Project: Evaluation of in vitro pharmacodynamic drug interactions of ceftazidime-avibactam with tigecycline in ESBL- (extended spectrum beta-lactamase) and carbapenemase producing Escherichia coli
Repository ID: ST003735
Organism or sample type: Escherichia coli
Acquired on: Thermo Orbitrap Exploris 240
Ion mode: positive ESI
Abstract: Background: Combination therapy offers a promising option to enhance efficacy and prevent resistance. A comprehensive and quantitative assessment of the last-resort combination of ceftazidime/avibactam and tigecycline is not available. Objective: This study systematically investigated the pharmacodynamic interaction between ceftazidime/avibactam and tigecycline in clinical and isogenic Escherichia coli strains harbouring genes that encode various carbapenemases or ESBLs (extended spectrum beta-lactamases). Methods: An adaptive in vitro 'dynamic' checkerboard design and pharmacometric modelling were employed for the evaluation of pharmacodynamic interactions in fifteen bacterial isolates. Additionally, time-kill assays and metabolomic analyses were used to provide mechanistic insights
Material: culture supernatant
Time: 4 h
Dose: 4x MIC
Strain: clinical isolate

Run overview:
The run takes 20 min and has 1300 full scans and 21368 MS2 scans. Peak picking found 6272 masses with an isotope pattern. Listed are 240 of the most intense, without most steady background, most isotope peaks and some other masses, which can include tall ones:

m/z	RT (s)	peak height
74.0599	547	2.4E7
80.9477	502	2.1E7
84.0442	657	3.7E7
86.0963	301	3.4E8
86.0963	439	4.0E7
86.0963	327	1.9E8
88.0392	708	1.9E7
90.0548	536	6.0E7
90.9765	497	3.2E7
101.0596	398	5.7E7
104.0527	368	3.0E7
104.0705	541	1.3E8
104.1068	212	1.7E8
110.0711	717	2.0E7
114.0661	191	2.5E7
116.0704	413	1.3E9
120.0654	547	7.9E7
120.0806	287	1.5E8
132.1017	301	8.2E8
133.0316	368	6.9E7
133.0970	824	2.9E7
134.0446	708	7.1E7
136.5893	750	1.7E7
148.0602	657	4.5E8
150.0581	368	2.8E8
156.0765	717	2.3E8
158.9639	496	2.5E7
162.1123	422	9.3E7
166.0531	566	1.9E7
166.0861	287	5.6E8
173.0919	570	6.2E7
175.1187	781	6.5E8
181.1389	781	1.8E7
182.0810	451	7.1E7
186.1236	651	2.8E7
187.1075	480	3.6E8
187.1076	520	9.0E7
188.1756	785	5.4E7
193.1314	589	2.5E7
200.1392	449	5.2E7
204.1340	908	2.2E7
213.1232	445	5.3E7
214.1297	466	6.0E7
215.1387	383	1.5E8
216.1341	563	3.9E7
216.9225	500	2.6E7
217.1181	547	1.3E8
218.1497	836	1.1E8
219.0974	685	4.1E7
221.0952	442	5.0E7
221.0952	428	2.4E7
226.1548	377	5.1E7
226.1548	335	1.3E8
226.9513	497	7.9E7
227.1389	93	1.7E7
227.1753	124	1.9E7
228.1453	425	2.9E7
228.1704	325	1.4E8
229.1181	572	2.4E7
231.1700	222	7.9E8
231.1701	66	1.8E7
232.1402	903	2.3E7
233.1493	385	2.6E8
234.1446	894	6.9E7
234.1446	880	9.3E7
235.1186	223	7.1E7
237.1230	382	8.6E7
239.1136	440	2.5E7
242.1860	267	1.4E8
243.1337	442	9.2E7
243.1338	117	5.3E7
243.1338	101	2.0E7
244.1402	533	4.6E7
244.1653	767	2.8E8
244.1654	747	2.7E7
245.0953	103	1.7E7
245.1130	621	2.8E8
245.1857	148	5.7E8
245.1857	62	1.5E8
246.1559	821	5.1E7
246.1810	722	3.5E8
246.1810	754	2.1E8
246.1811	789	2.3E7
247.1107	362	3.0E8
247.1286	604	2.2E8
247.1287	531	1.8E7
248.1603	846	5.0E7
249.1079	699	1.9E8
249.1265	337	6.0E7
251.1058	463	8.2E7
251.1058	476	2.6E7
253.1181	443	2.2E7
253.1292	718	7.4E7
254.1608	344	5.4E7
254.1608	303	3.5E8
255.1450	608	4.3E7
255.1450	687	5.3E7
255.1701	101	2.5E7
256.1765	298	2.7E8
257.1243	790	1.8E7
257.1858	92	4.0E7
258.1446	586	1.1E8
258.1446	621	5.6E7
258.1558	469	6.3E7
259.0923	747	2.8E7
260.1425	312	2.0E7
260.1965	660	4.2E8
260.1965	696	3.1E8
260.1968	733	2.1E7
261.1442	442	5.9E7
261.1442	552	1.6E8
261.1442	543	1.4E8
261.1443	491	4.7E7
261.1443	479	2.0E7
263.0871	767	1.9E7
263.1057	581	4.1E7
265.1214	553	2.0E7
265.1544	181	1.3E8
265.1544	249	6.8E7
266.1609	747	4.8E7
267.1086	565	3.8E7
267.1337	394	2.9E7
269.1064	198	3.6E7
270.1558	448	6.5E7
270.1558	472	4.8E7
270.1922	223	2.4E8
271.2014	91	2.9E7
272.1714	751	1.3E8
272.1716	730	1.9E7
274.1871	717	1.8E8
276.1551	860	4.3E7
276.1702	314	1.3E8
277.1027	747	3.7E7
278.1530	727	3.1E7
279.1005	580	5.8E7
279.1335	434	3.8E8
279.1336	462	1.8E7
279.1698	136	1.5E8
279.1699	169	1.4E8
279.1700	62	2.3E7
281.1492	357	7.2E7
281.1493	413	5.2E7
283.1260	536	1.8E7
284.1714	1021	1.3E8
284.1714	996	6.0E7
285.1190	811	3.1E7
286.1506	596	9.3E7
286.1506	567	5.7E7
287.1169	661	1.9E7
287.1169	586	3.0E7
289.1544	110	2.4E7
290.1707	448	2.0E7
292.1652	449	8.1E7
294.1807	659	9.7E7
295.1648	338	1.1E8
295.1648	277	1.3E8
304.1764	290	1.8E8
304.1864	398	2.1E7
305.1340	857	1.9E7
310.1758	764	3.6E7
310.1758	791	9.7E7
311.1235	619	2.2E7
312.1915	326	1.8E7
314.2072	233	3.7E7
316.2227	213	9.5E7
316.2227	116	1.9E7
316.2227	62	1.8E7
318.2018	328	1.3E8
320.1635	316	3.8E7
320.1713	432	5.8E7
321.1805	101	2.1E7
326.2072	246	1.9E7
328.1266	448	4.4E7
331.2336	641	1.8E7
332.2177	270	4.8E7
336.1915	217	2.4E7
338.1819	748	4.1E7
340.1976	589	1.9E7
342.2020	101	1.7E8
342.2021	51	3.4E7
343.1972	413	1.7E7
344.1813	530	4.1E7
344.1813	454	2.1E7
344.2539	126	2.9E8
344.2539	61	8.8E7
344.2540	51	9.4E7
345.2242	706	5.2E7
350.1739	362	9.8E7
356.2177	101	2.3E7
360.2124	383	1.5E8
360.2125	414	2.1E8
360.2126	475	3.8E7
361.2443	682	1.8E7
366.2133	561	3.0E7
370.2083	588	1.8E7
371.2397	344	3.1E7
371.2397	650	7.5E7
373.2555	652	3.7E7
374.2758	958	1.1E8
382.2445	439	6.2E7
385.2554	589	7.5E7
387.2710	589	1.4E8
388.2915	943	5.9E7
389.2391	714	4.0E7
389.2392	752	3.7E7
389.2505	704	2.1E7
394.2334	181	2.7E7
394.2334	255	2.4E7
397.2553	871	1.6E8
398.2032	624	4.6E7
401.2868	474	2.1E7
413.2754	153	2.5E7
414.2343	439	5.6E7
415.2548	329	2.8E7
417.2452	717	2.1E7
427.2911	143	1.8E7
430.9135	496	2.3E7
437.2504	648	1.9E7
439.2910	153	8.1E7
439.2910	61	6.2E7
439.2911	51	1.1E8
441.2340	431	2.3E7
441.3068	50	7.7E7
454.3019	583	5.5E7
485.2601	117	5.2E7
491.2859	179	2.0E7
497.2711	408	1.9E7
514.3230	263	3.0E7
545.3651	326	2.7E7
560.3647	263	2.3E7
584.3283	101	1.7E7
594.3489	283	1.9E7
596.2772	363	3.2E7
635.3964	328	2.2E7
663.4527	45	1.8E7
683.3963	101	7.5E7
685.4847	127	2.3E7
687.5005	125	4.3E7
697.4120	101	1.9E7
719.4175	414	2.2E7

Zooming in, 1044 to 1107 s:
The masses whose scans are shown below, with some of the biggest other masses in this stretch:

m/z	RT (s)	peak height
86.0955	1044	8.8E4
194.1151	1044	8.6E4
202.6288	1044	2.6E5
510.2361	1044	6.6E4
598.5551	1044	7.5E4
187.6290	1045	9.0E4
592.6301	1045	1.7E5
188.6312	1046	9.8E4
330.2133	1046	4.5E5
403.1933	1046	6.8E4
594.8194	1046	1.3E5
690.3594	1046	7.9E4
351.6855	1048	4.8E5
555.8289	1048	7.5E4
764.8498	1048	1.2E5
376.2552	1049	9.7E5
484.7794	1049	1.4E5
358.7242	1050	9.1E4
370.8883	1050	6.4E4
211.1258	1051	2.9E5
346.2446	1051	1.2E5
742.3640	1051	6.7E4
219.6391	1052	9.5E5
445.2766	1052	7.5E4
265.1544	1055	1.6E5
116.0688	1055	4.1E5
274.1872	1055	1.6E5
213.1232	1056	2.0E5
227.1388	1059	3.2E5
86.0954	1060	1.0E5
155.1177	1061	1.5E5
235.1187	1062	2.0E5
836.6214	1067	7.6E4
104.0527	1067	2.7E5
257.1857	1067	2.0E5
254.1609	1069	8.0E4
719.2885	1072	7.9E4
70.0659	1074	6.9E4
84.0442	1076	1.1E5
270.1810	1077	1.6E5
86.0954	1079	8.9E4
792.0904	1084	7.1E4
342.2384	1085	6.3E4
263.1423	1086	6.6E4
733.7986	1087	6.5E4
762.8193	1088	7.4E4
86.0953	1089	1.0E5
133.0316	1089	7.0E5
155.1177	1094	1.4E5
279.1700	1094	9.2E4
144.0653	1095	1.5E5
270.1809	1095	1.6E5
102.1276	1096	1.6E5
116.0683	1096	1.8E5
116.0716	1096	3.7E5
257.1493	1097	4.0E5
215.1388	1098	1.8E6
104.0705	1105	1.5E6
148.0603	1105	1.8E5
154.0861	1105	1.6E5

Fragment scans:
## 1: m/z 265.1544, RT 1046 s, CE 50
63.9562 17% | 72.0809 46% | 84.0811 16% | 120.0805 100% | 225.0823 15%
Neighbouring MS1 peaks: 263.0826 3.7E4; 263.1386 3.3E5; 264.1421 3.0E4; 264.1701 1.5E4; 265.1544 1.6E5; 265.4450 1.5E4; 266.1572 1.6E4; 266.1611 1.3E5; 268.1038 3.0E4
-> Ion C14H21N2O3+, likely [M+H]+ of C14H20N2O3; structure open. Class: Carboxylic acids and derivatives.
Structure candidates for C14H20N2O3 [M+H]+, most likely first:
Valylphenylalanine, CC(C)C(N)C(=O)NC(Cc1ccccc1)C(=O)O 29%
Phenylalanylvaline, CC(C)C(NC(=O)C(N)Cc1ccccc1)C(=O)O 6%
other 65%
Assigned peaks:
72.0809: C4H10N+
84.0811: C5H10N+
120.0805: C8H10N+

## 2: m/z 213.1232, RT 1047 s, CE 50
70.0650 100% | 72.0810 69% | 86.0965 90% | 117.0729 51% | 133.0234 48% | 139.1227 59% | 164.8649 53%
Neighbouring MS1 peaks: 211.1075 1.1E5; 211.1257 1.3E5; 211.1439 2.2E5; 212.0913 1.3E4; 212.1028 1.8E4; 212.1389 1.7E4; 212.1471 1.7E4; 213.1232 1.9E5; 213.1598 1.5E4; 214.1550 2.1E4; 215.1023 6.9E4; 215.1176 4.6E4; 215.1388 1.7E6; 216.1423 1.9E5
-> Ion C10H17N2O3+, likely [M+H]+ of C10H16N2O3; structure open. Class: Carboxylic acids and derivatives.
Assigned peaks:
70.0650: C4H8N+
72.0810: C4H10N+
86.0965: C5H12N+
139.1227: C8H15N2+ loss of C2H2O3

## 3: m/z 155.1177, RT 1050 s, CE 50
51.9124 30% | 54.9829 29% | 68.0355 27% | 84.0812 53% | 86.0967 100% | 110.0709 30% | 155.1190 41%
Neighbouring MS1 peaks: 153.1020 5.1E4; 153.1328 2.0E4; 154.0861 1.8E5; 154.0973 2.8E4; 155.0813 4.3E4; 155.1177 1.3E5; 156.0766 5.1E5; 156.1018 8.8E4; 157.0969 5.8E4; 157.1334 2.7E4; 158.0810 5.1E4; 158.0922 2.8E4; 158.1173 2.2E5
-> Ion C8H15N2O+, likely [M+H]+ of C8H14N2O; structure open. A better scan would help confirm this.
Assigned peaks:
84.0812: C5H10N+ loss of C3H5NO
86.0967: C5H12N+ loss of C3H3NO
155.1190: C8H15N2O+ precursor

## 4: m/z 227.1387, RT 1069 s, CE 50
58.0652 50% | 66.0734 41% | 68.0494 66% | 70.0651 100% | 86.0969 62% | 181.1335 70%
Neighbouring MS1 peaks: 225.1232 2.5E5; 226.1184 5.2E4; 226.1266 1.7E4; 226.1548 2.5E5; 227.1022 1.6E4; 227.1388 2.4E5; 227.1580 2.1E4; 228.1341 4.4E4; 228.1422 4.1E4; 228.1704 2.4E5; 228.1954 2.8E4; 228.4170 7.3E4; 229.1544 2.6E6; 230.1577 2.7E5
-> Ion C11H19N2O3+, likely [M+H]+ of C11H18N2O3; structure open. Class: Carboxylic acids and derivatives.
Assigned peaks:
58.0652: C3H8N+
68.0494: C4H6N+
70.0651: C4H8N+
86.0969: C5H12N+
181.1335: C10H17N2O+ loss of CH2O2

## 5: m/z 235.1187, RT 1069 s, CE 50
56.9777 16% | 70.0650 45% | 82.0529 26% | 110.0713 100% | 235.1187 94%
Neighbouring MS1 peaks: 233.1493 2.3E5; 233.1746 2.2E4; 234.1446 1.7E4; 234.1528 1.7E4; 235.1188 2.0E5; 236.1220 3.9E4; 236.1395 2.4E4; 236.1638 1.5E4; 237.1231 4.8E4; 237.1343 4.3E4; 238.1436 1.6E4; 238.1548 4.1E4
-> Cyclo(his-pro), O=C1C(Cc2cnc[nH]2)N=C(O)C2CCCN12; C11H14N4O2, [M+H]+. No standard was run. Class: Carboxylic acids and derivatives.
Structure candidates for C11H14N4O2 [M+H]+, most likely first:
Cyclo(his-pro), O=C1C(Cc2cnc[nH]2)N=C(O)C2CCCN12 96%
other 4%
Assigned peaks:
70.0650: C4H8N+ pyrrolinium (proline/pyrrolidine immonium)
110.0713: C5H8N3+ histidine immonium
235.1187: C11H15N4O2+ precursor

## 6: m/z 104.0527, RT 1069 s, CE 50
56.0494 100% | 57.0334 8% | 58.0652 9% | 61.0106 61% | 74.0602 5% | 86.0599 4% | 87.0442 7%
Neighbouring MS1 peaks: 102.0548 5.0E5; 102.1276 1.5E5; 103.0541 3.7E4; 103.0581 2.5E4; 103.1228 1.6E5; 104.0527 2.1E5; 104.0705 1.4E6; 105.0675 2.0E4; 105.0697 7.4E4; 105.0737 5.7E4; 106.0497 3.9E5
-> The ion is C4H10NS+. May be an in-source fragment.
Assigned peaks:
56.0494: C3H6N+ loss of CH4S
58.0652: C3H8N+ loss of CH2S
61.0106: C2H5S+ loss of C2H5N

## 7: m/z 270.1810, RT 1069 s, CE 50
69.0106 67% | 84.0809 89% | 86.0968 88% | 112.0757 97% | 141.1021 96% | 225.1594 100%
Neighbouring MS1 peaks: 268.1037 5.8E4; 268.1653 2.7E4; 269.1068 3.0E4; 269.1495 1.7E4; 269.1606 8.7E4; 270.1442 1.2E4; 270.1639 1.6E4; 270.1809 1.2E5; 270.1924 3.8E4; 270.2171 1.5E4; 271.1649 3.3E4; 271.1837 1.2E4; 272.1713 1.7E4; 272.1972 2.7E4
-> The ion is C13H24N3O3+. Class: Carboxylic acids and derivatives.
Assigned peaks:
84.0809: C5H10N+
86.0968: C5H12N+
112.0757: C6H10NO+
141.1021: C7H13N2O+
225.1594: C12H21N2O2+ loss of CH3NO

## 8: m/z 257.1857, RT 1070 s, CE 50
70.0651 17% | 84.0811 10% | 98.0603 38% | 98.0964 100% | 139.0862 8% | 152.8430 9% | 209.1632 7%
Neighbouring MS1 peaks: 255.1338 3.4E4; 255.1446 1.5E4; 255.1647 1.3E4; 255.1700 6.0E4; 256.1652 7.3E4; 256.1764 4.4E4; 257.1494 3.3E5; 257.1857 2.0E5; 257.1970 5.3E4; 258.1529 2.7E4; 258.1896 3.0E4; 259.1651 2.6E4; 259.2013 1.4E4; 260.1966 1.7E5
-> The ion is C13H25N2O3+.
Assigned peaks:
70.0651: C4H8N+
84.0811: C5H10N+
98.0603: C5H8NO+
98.0964: C6H12N+
139.0862: C7H11N2O+

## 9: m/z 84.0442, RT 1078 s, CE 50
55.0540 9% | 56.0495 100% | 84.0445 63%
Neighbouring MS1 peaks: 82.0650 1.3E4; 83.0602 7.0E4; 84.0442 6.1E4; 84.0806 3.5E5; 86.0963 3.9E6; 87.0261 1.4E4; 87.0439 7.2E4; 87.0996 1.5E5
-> The ion is C4H6NO+. May be an in-source fragment.
Assigned peaks:
56.0495: C3H6N+ loss of CO
84.0445: C4H6NO+ precursor

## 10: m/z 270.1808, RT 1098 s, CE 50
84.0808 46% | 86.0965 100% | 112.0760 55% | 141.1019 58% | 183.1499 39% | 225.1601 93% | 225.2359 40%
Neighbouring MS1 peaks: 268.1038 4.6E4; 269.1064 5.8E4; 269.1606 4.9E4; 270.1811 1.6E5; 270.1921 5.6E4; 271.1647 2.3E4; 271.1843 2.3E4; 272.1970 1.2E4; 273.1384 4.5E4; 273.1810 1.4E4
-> The ion is C13H24N3O3+. Class: Carboxylic acids and derivatives. A better scan would help confirm this.
Assigned peaks:
84.0808: C5H10N+
86.0965: C5H12N+
112.0760: C6H10NO+
141.1019: C7H13N2O+
183.1499: C10H19N2O+ loss of C3H5NO2
225.1601: C12H21N2O2+ loss of CH3NO

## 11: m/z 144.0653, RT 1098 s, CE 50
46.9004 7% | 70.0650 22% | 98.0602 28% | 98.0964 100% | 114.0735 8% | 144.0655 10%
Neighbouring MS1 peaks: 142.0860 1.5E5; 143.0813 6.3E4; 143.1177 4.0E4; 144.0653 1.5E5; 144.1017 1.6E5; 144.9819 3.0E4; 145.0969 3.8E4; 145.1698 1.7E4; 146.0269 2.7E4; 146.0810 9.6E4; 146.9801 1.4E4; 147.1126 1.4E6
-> Ion C6H10NO3+, likely [M+H]+ of C6H9NO3; structure open. Some main peaks are unassigned, so the spectrum may be mixed. The spectrum may be mixed.

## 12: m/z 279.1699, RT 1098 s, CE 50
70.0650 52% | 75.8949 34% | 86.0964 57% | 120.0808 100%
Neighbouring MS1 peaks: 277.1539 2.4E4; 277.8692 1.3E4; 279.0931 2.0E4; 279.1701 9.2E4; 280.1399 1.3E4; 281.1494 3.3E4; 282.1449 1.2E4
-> Ion C15H23N2O3+, likely [M+H]+ of C15H22N2O3; structure open. Class: Carboxylic acids and derivatives.
Structure candidates for C15H22N2O3 [M+H]+, most likely first:
H-Leu-Phe-OH, CC(C)CC(N)C(=O)NC(Cc1ccccc1)C(=O)O 29%
H-Ile-Phe, CCC(C)C(N)C(=O)NC(Cc1ccccc1)C(=O)O 6%
other 65%
Assigned peaks:
70.0650: C4H8N+
86.0964: C5H12N+
120.0808: C8H10N+

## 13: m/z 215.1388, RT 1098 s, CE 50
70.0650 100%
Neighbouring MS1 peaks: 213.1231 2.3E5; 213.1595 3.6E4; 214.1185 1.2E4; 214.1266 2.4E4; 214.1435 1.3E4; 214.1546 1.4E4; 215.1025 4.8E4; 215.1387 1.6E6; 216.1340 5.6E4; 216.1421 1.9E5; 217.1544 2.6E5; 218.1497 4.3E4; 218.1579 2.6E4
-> Likely H-Pro-Val-OH, CC(C)C(NC(=O)C1CCCN1)C(=O)O or a close isomer (C10H18N2O3, [M+H]+). Class: Carboxylic acids and derivatives.
Assigned peaks:
70.0650: C4H8N+

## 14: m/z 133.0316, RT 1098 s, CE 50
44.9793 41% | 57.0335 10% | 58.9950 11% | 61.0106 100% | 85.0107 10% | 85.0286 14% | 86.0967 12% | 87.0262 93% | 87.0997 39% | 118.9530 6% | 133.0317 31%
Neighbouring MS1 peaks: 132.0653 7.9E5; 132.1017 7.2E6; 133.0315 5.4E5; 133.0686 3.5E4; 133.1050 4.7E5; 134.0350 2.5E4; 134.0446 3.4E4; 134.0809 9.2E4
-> Losses from the precursor: CH2O2 to 87.0262. Low-mass fragments fit 85.0286 C4H5O2+, 57.0335 C3H5O+. The spectrum may be mixed.

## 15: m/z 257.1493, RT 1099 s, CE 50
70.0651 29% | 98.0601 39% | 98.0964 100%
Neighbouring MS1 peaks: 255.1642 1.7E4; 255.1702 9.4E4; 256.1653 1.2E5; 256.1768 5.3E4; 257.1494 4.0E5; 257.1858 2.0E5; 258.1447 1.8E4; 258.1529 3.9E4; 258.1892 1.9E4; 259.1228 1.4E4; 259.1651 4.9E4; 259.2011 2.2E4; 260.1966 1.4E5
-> Ion C12H21N2O4+, likely [M+H]+ of C12H20N2O4; structure open. Class: Carboxylic acids and derivatives.
Structure candidates for C12H20N2O4 [M+H]+, most likely first:
CCC(C)C(NC(=O)CN1CCCC1=O)C(=O)O 10%
CC(C)CC(NC(=O)C1CCCN1C=O)C(=O)O (in silico) 6%
CCC(C)C(NC(=O)C1CCCN1C=O)C(=O)O (in silico) 5%
CC(C)CC(NC(=O)CN1CCCC1=O)C(=O)O 3%
other 76%
Assigned peaks:
70.0651: C4H8N+
98.0601: C5H8NO+
98.0964: C6H12N+

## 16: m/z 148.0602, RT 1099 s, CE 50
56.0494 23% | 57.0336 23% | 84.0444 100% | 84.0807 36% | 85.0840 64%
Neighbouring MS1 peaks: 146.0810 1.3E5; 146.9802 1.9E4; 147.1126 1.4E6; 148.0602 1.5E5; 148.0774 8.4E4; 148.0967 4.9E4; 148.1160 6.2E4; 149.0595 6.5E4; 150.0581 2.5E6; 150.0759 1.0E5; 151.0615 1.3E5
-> Ion C5H10NO4+, likely [M+H]+ of C5H9NO4; structure open. The spectrum may be mixed.
Structure candidates for C5H9NO4 [M+H]+, most likely first:
glutamic acid, NC(CCC(=O)O)C(=O)O 37%
4-Hydroxyglutamate semialdehyde, NC(CC(O)C=O)C(=O)O 7%
2-amino-3-(3-hydroxyoxiran-2-yl)propanoic acid, NC(CC1OC1O)C(=O)O 4%
other 52%
Assigned peaks:
56.0494: C3H6N+ loss of C2H4O4
57.0336: C3H5O+ loss of C2H5NO3
84.0444: C4H6NO+ loss of CH2O2 + H2O

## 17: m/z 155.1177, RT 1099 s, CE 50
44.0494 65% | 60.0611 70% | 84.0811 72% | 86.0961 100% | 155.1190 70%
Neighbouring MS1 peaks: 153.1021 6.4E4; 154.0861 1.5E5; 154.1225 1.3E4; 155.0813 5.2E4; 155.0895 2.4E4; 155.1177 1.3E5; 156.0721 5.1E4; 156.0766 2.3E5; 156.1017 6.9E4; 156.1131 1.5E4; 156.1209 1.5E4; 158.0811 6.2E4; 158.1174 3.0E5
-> Ion C8H15N2O+, likely [M+H]+ of C8H14N2O; structure open.
Structure candidates, most likely first:
N-[(E)-3-methylbutan-2-ylideneamino]prop-2-enamide, C=CC(=O)NN=C(C)C(C)C as [M+H]+ 7%
C[N+]12CCCC1C(=O)NCC2 as [M]+ 3%
other 90%
Assigned peaks:
44.0494: C2H6N+
84.0811: C5H10N+ loss of C3H5NO
86.0961: C5H12N+ loss of C3H3NO
155.1190: C8H15N2O+ precursor

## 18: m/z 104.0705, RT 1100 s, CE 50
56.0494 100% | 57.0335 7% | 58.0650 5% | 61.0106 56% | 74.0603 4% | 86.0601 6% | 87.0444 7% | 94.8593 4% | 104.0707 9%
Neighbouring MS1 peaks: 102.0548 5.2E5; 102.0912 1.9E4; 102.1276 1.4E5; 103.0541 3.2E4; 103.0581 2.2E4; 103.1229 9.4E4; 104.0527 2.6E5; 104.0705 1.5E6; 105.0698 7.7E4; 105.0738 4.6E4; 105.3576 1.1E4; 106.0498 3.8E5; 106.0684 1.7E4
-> Ion C4H10NO2+, likely [M+H]+ of C4H9NO2; structure open.
Structure candidates for C4H9NO2 [M+H]+, most likely first:
(3-aminooxetan-3-yl)methanol, NC1(CO)COC1 11%
other 89%
Assigned peaks:
56.0494: C3H6N+ loss of CH4O2
57.0335: C3H5O+ loss of CH5NO
58.0650: C3H8N+ loss of CH2O2
86.0601: C4H8NO+ loss of H2O
87.0444: C4H7O2+ loss of NH3
104.0707: C4H10NO2+ precursor

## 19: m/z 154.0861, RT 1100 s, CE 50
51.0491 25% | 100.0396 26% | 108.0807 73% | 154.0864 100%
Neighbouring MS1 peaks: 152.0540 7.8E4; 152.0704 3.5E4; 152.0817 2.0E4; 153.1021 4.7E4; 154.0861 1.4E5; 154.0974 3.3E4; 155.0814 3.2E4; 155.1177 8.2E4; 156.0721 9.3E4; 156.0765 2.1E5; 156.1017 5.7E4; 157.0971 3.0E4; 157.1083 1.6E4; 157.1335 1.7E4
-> Ion C8H12NO2+, likely [M+H]+ of C8H11NO2; structure open.
Assigned peaks:
100.0396: C4H6NO2+ loss of C4H6
108.0807: C7H10N+ loss of CH2O2
154.0864: C8H12NO2+ precursor

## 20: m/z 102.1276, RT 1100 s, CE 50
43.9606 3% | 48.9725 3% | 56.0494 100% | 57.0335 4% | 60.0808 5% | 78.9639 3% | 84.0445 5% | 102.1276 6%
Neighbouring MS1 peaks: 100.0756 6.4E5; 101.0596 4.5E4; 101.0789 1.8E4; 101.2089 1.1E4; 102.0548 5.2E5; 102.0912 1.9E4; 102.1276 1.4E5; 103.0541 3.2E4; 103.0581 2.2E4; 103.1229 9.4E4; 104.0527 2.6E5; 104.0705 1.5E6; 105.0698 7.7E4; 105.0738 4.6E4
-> The ion is C6H16N+. The spectrum may be mixed.

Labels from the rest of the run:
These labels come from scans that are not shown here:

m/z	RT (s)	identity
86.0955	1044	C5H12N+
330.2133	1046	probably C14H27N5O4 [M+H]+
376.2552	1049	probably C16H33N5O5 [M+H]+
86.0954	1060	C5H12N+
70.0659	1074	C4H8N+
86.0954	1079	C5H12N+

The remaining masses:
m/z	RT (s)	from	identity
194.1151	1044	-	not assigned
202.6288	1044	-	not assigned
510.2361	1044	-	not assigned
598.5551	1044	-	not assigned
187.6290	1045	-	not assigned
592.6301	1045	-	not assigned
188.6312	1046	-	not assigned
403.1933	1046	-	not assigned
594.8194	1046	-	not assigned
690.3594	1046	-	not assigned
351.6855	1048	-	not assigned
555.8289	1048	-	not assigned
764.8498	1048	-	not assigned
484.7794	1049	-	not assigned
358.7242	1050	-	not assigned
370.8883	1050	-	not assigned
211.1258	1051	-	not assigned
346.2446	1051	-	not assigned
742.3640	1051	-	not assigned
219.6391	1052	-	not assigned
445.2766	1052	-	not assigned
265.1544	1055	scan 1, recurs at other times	probably C14H20N2O3 [M+H]+ (perhaps background, or a peak's tail)
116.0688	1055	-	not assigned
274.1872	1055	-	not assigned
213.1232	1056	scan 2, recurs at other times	probably C10H16N2O3 [M+H]+ (perhaps background, or a peak's tail)
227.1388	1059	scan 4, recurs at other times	probably C11H18N2O3 [M+H]+ (perhaps background, or a peak's tail)
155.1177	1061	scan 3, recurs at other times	probably C8H14N2O [M+H]+ (perhaps background, or a peak's tail)
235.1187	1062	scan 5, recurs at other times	Cyclo(his-pro), C11H14N4O2 [M+H]+ (perhaps background, or a peak's tail)
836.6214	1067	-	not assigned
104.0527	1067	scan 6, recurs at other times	C4H10NS+ (perhaps background, or a peak's tail)
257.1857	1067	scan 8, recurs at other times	C13H25N2O3+ (perhaps background, or a peak's tail)
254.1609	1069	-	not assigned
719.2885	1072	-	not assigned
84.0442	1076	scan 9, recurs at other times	C4H6NO+ (perhaps background, or a peak's tail)
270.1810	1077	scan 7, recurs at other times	C13H24N3O3+ (perhaps background, or a peak's tail)
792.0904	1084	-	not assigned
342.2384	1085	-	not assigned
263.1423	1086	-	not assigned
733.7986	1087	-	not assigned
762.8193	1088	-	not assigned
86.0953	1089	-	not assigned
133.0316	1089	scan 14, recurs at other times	not assigned (perhaps background, or a peak's tail)
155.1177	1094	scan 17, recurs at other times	probably C8H14N2O [M+H]+ (perhaps background, or a peak's tail)
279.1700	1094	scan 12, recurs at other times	probably C15H22N2O3 [M+H]+ (perhaps background, or a peak's tail)
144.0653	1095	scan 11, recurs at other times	probably C6H9NO3 [M+H]+ (the spectrum may be mixed) (perhaps background, or a peak's tail)
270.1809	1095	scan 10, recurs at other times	probably C13H24N3O3+ (perhaps background, or a peak's tail)
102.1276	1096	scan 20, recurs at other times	probably C6H16N+ (the spectrum may be mixed) (perhaps background, or a peak's tail)
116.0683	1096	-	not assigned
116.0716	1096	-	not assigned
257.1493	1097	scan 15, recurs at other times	probably C12H20N2O4 [M+H]+ (perhaps background, or a peak's tail)
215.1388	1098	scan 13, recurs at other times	likely H-Pro-Val-OH or an isomer, C10H18N2O3 [M+H]+ (perhaps background, or a peak's tail)
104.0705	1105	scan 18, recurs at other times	probably C4H9NO2 [M+H]+ (perhaps background, or a peak's tail)
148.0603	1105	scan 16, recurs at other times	probably C5H9NO4 [M+H]+ (the spectrum may be mixed) (perhaps background, or a peak's tail)
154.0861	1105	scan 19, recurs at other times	probably C8H11NO2 [M+H]+ (perhaps background, or a peak's tail)